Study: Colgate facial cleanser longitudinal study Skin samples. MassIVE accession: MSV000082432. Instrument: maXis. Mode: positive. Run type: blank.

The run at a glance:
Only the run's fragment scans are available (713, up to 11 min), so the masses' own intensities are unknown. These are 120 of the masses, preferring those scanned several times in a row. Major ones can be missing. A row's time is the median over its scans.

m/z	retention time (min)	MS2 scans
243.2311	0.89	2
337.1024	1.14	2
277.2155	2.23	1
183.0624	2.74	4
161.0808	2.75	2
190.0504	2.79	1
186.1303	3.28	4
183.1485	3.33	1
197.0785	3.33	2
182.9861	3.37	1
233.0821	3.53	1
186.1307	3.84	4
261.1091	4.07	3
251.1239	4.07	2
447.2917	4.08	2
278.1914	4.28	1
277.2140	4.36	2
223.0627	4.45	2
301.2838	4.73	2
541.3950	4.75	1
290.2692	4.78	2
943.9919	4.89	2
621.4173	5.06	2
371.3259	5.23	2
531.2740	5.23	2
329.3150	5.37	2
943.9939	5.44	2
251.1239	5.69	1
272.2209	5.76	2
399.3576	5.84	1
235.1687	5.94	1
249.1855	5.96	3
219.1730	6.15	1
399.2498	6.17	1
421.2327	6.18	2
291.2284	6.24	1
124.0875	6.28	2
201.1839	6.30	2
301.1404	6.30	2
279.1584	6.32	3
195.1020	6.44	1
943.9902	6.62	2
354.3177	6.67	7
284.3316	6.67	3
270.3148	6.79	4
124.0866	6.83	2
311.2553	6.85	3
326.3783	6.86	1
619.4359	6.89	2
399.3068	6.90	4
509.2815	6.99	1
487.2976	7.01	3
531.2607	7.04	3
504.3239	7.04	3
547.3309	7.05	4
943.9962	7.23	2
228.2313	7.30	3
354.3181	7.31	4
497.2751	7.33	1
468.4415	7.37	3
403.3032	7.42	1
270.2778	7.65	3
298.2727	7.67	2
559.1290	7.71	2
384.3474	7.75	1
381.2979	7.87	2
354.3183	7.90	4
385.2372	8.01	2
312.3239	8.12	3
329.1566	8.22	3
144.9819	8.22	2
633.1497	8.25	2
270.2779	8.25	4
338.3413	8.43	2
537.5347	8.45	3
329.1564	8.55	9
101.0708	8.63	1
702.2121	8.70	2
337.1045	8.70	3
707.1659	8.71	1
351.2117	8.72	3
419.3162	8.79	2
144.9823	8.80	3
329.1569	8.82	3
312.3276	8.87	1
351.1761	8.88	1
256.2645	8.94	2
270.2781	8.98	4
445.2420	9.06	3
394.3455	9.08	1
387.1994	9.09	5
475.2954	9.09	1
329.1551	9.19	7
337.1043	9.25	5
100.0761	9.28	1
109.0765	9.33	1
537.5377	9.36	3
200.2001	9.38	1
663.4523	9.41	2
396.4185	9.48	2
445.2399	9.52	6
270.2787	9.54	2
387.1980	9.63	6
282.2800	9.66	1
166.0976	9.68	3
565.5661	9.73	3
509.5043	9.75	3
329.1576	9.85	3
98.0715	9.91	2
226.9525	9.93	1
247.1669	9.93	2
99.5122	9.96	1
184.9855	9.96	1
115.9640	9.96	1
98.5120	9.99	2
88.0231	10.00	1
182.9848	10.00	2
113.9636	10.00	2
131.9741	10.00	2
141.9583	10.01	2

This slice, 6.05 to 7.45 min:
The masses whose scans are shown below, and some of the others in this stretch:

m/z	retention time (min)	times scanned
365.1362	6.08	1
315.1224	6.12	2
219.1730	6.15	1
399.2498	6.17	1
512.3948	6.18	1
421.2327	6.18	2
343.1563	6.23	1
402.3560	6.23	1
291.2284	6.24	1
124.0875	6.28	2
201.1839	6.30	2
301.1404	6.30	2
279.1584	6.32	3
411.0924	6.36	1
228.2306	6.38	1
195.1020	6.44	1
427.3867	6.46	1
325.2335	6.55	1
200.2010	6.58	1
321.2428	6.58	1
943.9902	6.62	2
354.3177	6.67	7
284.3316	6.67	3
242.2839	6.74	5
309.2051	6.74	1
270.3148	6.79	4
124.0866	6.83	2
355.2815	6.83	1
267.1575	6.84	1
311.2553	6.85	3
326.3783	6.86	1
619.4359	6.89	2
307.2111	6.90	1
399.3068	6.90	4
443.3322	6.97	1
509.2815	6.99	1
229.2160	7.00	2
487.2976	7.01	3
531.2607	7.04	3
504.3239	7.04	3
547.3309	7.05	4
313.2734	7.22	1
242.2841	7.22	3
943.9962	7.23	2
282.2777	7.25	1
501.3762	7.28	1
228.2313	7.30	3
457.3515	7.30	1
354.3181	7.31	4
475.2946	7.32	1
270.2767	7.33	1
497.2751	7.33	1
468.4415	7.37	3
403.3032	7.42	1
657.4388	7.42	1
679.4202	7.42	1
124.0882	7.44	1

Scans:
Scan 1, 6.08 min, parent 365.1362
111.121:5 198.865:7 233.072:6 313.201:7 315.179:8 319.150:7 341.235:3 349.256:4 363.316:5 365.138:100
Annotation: Composition C20H22NaO5+; not identified further. Another ion of the same compound would help confirm this.

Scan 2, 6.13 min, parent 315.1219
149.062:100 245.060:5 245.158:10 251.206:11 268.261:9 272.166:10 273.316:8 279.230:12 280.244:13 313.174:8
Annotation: Best ion formula, uncertain: C18H19O5+. A better scan would help confirm this. Much of the strong signal is not assigned to this ion.

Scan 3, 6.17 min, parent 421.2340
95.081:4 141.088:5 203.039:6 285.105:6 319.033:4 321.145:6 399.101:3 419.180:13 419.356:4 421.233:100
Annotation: Composition C18H39NaO7P+; not identified further. A better scan would help confirm this.

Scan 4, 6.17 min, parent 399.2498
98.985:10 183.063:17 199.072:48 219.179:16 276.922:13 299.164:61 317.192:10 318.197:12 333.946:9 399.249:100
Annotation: Composition C18H40O7P+; not identified further. A better scan would help confirm this.

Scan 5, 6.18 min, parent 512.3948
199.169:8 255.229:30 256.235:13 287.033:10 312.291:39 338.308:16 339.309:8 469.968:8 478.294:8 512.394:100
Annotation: Best ion formula, uncertain: C29H54NO6+. A better scan would help confirm this. Confidence 0.74.
Peaks: 199.169 C12H23O2+; 255.229 C16H31O2+; 312.291 C19H38NO2+; 338.308 C21H40NO2+ (C8H14O4 lost); 512.394 C29H54NO6+ (precursor)

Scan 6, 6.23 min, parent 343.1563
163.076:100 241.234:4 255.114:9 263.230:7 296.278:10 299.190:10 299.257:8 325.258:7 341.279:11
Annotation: Tentatively Di(propylene glycol) dibenzoate, CC(COCC(C)OC(=O)c1ccccc1)OC(=O)c1ccccc1 or a related isomer (C20H22O5, [M+H]+). A better scan would help confirm this. Confidence 0.68.
Structure candidates for C20H22O5 [M+H]+, most likely first: Di(propylene glycol) dibenzoate, CC(COCC(C)OC(=O)c1ccccc1)OC(=O)c1ccccc1 0.42; 3-(3-benzoyloxypropoxy)propyl benzoate, O=C(OCCCOCCCOC(=O)c1ccccc1)c1ccccc1 0.05; 2-(2-benzoyloxypropoxy)propyl benzoate, CC(COC(=O)c1ccccc1)OCC(C)OC(=O)c1ccccc1 0.04; none of these 0.49
Peaks: 163.076 C10H11O2+ (C10H12O3 lost)

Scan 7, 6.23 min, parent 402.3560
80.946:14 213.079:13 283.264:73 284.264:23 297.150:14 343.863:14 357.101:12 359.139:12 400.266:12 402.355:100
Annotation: Composition C23H48NO4+; not identified further. A better scan would help confirm this.

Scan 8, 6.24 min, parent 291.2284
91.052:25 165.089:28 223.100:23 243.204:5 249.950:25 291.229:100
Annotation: Composition C17H32NaO2+; not identified further. Another ion of the same compound would help confirm this.

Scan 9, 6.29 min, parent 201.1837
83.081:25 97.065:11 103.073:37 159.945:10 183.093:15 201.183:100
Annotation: Composition C12H25O2+; not identified further. A better scan would help confirm this.

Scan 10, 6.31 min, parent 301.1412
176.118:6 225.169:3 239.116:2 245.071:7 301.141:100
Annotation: Best ion formula, uncertain: C16H22NaO4+. A better scan would help confirm this.

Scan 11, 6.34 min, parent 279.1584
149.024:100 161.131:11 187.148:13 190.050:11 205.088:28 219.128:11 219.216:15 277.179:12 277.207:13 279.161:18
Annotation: Tentatively Dibutyl phthalate, CCCCOC(=O)c1ccccc1C(=O)OCCCC or a related isomer (C16H22O4, [M+H]+). Confidence 0.61.
Structure candidates for C16H22O4 [M+H]+, most likely first: Dibutyl phthalate, CCCCOC(=O)c1ccccc1C(=O)OCCCC 0.30; Butyl isobutyl phthalate, CCCCOC(=O)c1ccccc1C(=O)OCC(C)C 0.14; none of these 0.56
Peaks: 149.024 C8H5O3+ (C8H18O lost); 161.131 C12H17+ (C4H6O4 lost); 187.148 C14H19+ (C2H4O4 lost); 279.161 C16H23O4+ (precursor)

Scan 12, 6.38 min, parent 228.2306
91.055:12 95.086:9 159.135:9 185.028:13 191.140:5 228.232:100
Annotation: Best ion formula, uncertain: C14H30NO+. A better scan would help confirm this.

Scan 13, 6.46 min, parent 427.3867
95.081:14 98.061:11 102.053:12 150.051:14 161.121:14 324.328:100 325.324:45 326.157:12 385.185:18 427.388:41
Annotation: Composition C25H51N2O3+; not identified further. A better scan would help confirm this.

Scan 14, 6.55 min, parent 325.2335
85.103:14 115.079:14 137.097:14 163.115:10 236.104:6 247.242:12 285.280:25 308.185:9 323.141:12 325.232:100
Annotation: Composition C17H34NaO4+; not identified further. Another ion of the same compound would help confirm this.

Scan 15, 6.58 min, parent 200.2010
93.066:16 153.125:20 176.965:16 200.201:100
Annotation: Best ion formula, uncertain: C12H26NO+.

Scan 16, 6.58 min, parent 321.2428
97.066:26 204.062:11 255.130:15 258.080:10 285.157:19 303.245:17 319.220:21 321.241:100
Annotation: Best ion formula, uncertain: C20H33O3+. A better scan would help confirm this.

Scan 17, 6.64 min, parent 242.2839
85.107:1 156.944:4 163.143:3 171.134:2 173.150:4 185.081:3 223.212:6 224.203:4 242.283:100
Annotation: Best ion formula, uncertain: C16H36N+.

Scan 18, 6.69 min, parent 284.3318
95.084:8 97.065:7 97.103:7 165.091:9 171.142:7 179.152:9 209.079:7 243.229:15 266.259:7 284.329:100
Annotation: Best ion formula, uncertain: C19H42N+. A better scan would help confirm this.

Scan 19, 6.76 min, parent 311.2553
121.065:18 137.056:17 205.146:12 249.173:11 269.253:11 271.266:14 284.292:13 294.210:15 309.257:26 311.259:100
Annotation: Best ion formula, uncertain: C19H35O3+. A better scan would help confirm this.

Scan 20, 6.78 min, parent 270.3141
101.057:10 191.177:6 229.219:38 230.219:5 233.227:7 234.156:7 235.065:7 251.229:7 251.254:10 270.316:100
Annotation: Best ion formula, uncertain: C18H40N+.

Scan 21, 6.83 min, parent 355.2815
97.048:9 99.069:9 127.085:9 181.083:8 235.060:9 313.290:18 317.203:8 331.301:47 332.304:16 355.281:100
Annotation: Composition C21H39O4+; not identified further. A better scan would help confirm this.

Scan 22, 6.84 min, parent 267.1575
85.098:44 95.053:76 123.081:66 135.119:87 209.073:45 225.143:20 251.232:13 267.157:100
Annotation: Best ion formula, uncertain: C15H23O4+. A better scan would help confirm this.

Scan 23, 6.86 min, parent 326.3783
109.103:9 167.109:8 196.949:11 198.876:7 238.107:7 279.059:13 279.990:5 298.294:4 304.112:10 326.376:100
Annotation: Composition C22H48N+; not identified further. A better scan would help confirm this.

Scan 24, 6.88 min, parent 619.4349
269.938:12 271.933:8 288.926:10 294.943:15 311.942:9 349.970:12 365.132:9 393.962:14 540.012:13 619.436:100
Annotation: Best ion formula, uncertain: C31H64NaO10+. Another ion of the same compound would help confirm this.

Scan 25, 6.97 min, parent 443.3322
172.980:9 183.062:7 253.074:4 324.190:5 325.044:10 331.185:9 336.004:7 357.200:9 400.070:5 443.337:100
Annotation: Best ion formula, uncertain: C23H48NaO6+. Another ion of the same compound would help confirm this.

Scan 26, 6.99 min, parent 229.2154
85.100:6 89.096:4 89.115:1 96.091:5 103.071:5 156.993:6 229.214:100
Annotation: Likely formula C14H28O2 ([M+H]+, ion C14H29O2+).

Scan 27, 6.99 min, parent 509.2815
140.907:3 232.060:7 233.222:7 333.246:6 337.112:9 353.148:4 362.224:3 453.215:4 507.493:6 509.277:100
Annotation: Best ion formula, uncertain: C29H43NaO4P+. Another ion of the same compound would help confirm this.

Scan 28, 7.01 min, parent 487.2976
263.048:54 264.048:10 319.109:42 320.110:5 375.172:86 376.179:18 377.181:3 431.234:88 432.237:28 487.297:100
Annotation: Tentatively CC(C)(C)c1cc2c(c(C(C)(C)C)c1)OP(=O)(O)Oc1c(cc(C(C)(C)C)cc1C(C)(C)C)C2 (C29H43O4P, [M+H]+). Confidence 0.56.
Structure candidates for C29H43O4P [M+H]+, most likely first: CC(C)(C)c1cc2c(c(C(C)(C)C)c1)OP(=O)(O)Oc1c(cc(C(C)(C)C)cc1C(C)(C)C)C2 0.56; COP1(=O)Oc2c(cc(C(C)(C)C)cc2C(C)(C)C)-c2cc(C(C)(C)C)cc(C(C)(C)C)c2O1 0.03; CC(C)(C)c1cc(C(C)(C)C)c2cc1Cc1cc(c(C(C)(C)C)cc1C(C)(C)C)OP(=O)(O)O2 0.03; none of these 0.38
Peaks: 319.109 C17H20O4P+ (C12H24 lost); 375.172 C21H28O4P+ (C8H16 lost); 431.234 C25H36O4P+ (C4H8 lost); 487.297 C29H44O4P+ (precursor)

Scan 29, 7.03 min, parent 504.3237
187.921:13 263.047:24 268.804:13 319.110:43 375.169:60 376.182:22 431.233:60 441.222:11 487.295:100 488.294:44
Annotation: Comes out with scan 28, and together they fit one molecule, C29H43O4P, as [M+H]+ there and [M+NH4]+ here. The ion is then C29H47NO4P+.
Peaks: 319.110 C17H20O4P+ (C12H27N lost); 375.169 C21H28O4P+ (C8H19N lost); 431.233 C25H36O4P+ (C4H11N lost); 487.295 C29H44O4P+ (NH3 lost); 488.294 C28H43NO4P+ (CH4 lost)

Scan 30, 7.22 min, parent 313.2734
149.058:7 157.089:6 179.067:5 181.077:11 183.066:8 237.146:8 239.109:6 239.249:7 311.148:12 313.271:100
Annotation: Best ion formula, uncertain: C19H37O3+. A better scan would help confirm this.

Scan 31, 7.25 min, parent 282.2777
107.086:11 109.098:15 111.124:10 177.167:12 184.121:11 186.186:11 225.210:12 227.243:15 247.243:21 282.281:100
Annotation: Best ion formula, uncertain: C18H36NO+.

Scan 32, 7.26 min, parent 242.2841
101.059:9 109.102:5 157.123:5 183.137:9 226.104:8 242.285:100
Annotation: Best ion formula, uncertain: C16H36N+.

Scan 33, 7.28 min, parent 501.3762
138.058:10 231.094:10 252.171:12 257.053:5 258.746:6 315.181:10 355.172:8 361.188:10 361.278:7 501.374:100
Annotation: Composition C26H54NaO7+; not identified further. Another ion of the same compound would help confirm this.

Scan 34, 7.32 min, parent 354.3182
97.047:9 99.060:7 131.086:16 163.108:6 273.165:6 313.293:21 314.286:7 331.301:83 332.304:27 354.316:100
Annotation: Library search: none. Formula: undetermined. Small ions: 131.086 C10H11+.

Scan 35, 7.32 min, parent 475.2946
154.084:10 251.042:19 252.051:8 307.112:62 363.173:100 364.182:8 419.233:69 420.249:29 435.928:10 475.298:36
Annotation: Likely formula C28H43O4P ([M+H]+, ion C28H44O4P+). A better scan would help confirm this. Confidence 0.71.
Structure candidates for C28H43O4P [M+H]+, most likely first: CC(C)(C)CC(C)(C)c1ccc(OP(=O)(O)Oc2ccc(C(C)(C)CC(C)(C)C)cc2)cc1 0.31; bis(4-octylphenyl) hydrogen phosphate, CCCCCCCCc1ccc(OP(=O)(O)Oc2ccc(CCCCCCCC)cc2)cc1 0.08; bis(2,4-ditert-butylphenyl) hydrogen phosphate, CC(C)(C)c1ccc(OP(=O)(O)Oc2ccc(C(C)(C)C)cc2C(C)(C)C)c(C(C)(C)C)c1 0.03; none of these 0.58
Peaks: 363.173 C20H28O4P+ (C8H16 lost); 419.233 C24H36O4P+ (C4H8 lost); 475.298 C28H44O4P+ (precursor)

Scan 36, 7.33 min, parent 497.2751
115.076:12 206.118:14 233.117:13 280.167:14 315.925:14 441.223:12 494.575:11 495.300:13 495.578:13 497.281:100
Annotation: Comes out with scan 35, and the two masses fit one molecule, C28H43O4P, as [M+H]+ there and [M+Na]+ here. So this ion is probably C28H43NaO4P+.

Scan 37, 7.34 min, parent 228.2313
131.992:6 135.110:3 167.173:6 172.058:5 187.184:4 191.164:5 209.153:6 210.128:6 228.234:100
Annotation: Best ion formula, uncertain: C14H30NO+. A better scan would help confirm this.

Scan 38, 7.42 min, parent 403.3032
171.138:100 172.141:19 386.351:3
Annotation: Tentatively Triethylene glycol bis(2-ethylhexanoate), CCCCC(CC)C(=O)OCCOCCOCCOC(=O)C(CC)CCCC or a related isomer (C22H42O6, [M+H]+). Confidence 0.63.
Structure candidates for C22H42O6 [M+H]+, most likely first: Triethylene glycol bis(2-ethylhexanoate), CCCCC(CC)C(=O)OCCOCCOCCOC(=O)C(CC)CCCC 0.49; CCCCC(CC)C(=O)OC(C)OCCOC(C)OC(=O)C(CC)CCCC 0.05; CCCC(CCC)C(=O)OCCOCCOCCOC(=O)C(CCC)CCC (in silico) 0.03; none of these 0.43
Peaks: 171.138 C10H19O2+

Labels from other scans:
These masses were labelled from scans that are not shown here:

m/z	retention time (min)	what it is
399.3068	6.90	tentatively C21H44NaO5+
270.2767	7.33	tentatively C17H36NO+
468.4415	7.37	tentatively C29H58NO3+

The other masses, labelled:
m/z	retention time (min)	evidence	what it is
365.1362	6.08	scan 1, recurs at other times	probably C20H22NaO5+ (perhaps background, or a peak's tail)
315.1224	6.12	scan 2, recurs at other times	tentatively C18H19O5+ (the spectrum may be mixed) (perhaps background, or a peak's tail)
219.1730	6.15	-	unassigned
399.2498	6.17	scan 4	probably C18H40O7P+
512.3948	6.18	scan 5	tentatively C29H54NO6+
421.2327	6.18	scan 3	probably C18H39NaO7P+
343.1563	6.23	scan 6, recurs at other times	tentatively Di(propylene glycol) dibenzoate or an isomer, C20H22O5 [M+H]+, usually a lab contaminant (perhaps background, or a peak's tail)
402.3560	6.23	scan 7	probably C23H48NO4+
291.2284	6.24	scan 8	probably C17H32NaO2+
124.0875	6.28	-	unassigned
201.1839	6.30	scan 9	probably C12H25O2+
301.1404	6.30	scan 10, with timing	probably [M+Na]+ of the molecule that gives 279.1584 (tentatively Dibutyl phthalate or an isomer), usually a lab contaminant
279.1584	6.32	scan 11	tentatively Dibutyl phthalate or an isomer, C16H22O4 [M+H]+, usually a lab contaminant
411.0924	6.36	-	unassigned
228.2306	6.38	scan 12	tentatively C14H30NO+
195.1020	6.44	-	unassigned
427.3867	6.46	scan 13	probably C25H51N2O3+
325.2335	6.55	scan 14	probably C17H34NaO4+
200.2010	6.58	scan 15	tentatively C12H26NO+
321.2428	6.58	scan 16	tentatively C20H33O3+
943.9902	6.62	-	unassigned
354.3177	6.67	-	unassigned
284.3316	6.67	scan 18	tentatively C19H42N+
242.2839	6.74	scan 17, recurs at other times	tentatively C16H36N+ (perhaps background, or a peak's tail)
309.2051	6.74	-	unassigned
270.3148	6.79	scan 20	tentatively C18H40N+
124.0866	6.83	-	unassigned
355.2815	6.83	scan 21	probably C21H39O4+
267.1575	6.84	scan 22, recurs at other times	tentatively C15H23O4+ (perhaps background, or a peak's tail)
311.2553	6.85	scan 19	tentatively C19H35O3+
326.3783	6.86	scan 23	probably C22H48N+
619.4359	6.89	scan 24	tentatively C31H64NaO10+
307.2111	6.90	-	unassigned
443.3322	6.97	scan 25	tentatively C23H48NaO6+
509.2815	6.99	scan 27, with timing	probably [M+Na]+ of the molecule that gives 487.2976 (C29H43O4P), usually a lab contaminant
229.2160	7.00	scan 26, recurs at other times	probably C14H28O2 [M+H]+ (perhaps background, or a peak's tail)
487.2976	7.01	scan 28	tentatively CC(C)(C)c1cc2c(c(C(C)(C)C)c1)OP(=O)(O)Oc1c(cc(C(C)(C)C)cc1C(C)(C)C)C2, C29H43O4P [M+H]+, usually a lab contaminant
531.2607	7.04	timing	probably [M+2Na-H]+ of the molecule that gives 487.2976 (C29H43O4P), usually a lab contaminant
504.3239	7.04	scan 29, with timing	probably [M+NH4]+ of the molecule that gives 487.2976 (C29H43O4P), usually a lab contaminant
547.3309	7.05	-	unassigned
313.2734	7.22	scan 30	tentatively C19H37O3+
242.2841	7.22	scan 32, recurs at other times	tentatively C16H36N+ (perhaps background, or a peak's tail)
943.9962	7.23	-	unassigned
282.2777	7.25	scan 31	tentatively C18H36NO+
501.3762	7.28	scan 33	probably C26H54NaO7+
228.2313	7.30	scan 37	tentatively C14H30NO+
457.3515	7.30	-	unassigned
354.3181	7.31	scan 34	unassigned
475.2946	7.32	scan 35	probably C28H43O4P [M+H]+
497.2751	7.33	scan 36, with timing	probably [M+Na]+ of the molecule that gives 475.2946 (C28H43O4P)
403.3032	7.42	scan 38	tentatively Triethylene glycol bis(2-ethylhexanoate) or an isomer, C22H42O6 [M+H]+, usually a lab contaminant
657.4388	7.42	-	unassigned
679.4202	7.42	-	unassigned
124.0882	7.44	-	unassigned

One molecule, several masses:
- At 6.32 min, 2 masses probably come from one molecule, tentatively Dibutyl phthalate or an isomer (C16H22O4), usually a lab contaminant: 279.1584 [M+H]+ and 301.1404 [M+Na]+.
- At 7.01 min, 4 masses probably come from one molecule, tentatively CC(C)(C)c1cc2c(c(C(C)(C)C)c1)OP(=O)(O)Oc1c(cc(C(C)(C)C)cc1C(C)(C)C)C2 (C29H43O4P), usually a lab contaminant: 487.2976 [M+H]+, 509.2815 [M+Na]+, 504.3239 [M+NH4]+ and 531.2607 [M+2Na-H]+.
- At 7.32 min, 2 masses probably come from one molecule, C28H43O4P: 475.2946 [M+H]+ and 497.2751 [M+Na]+.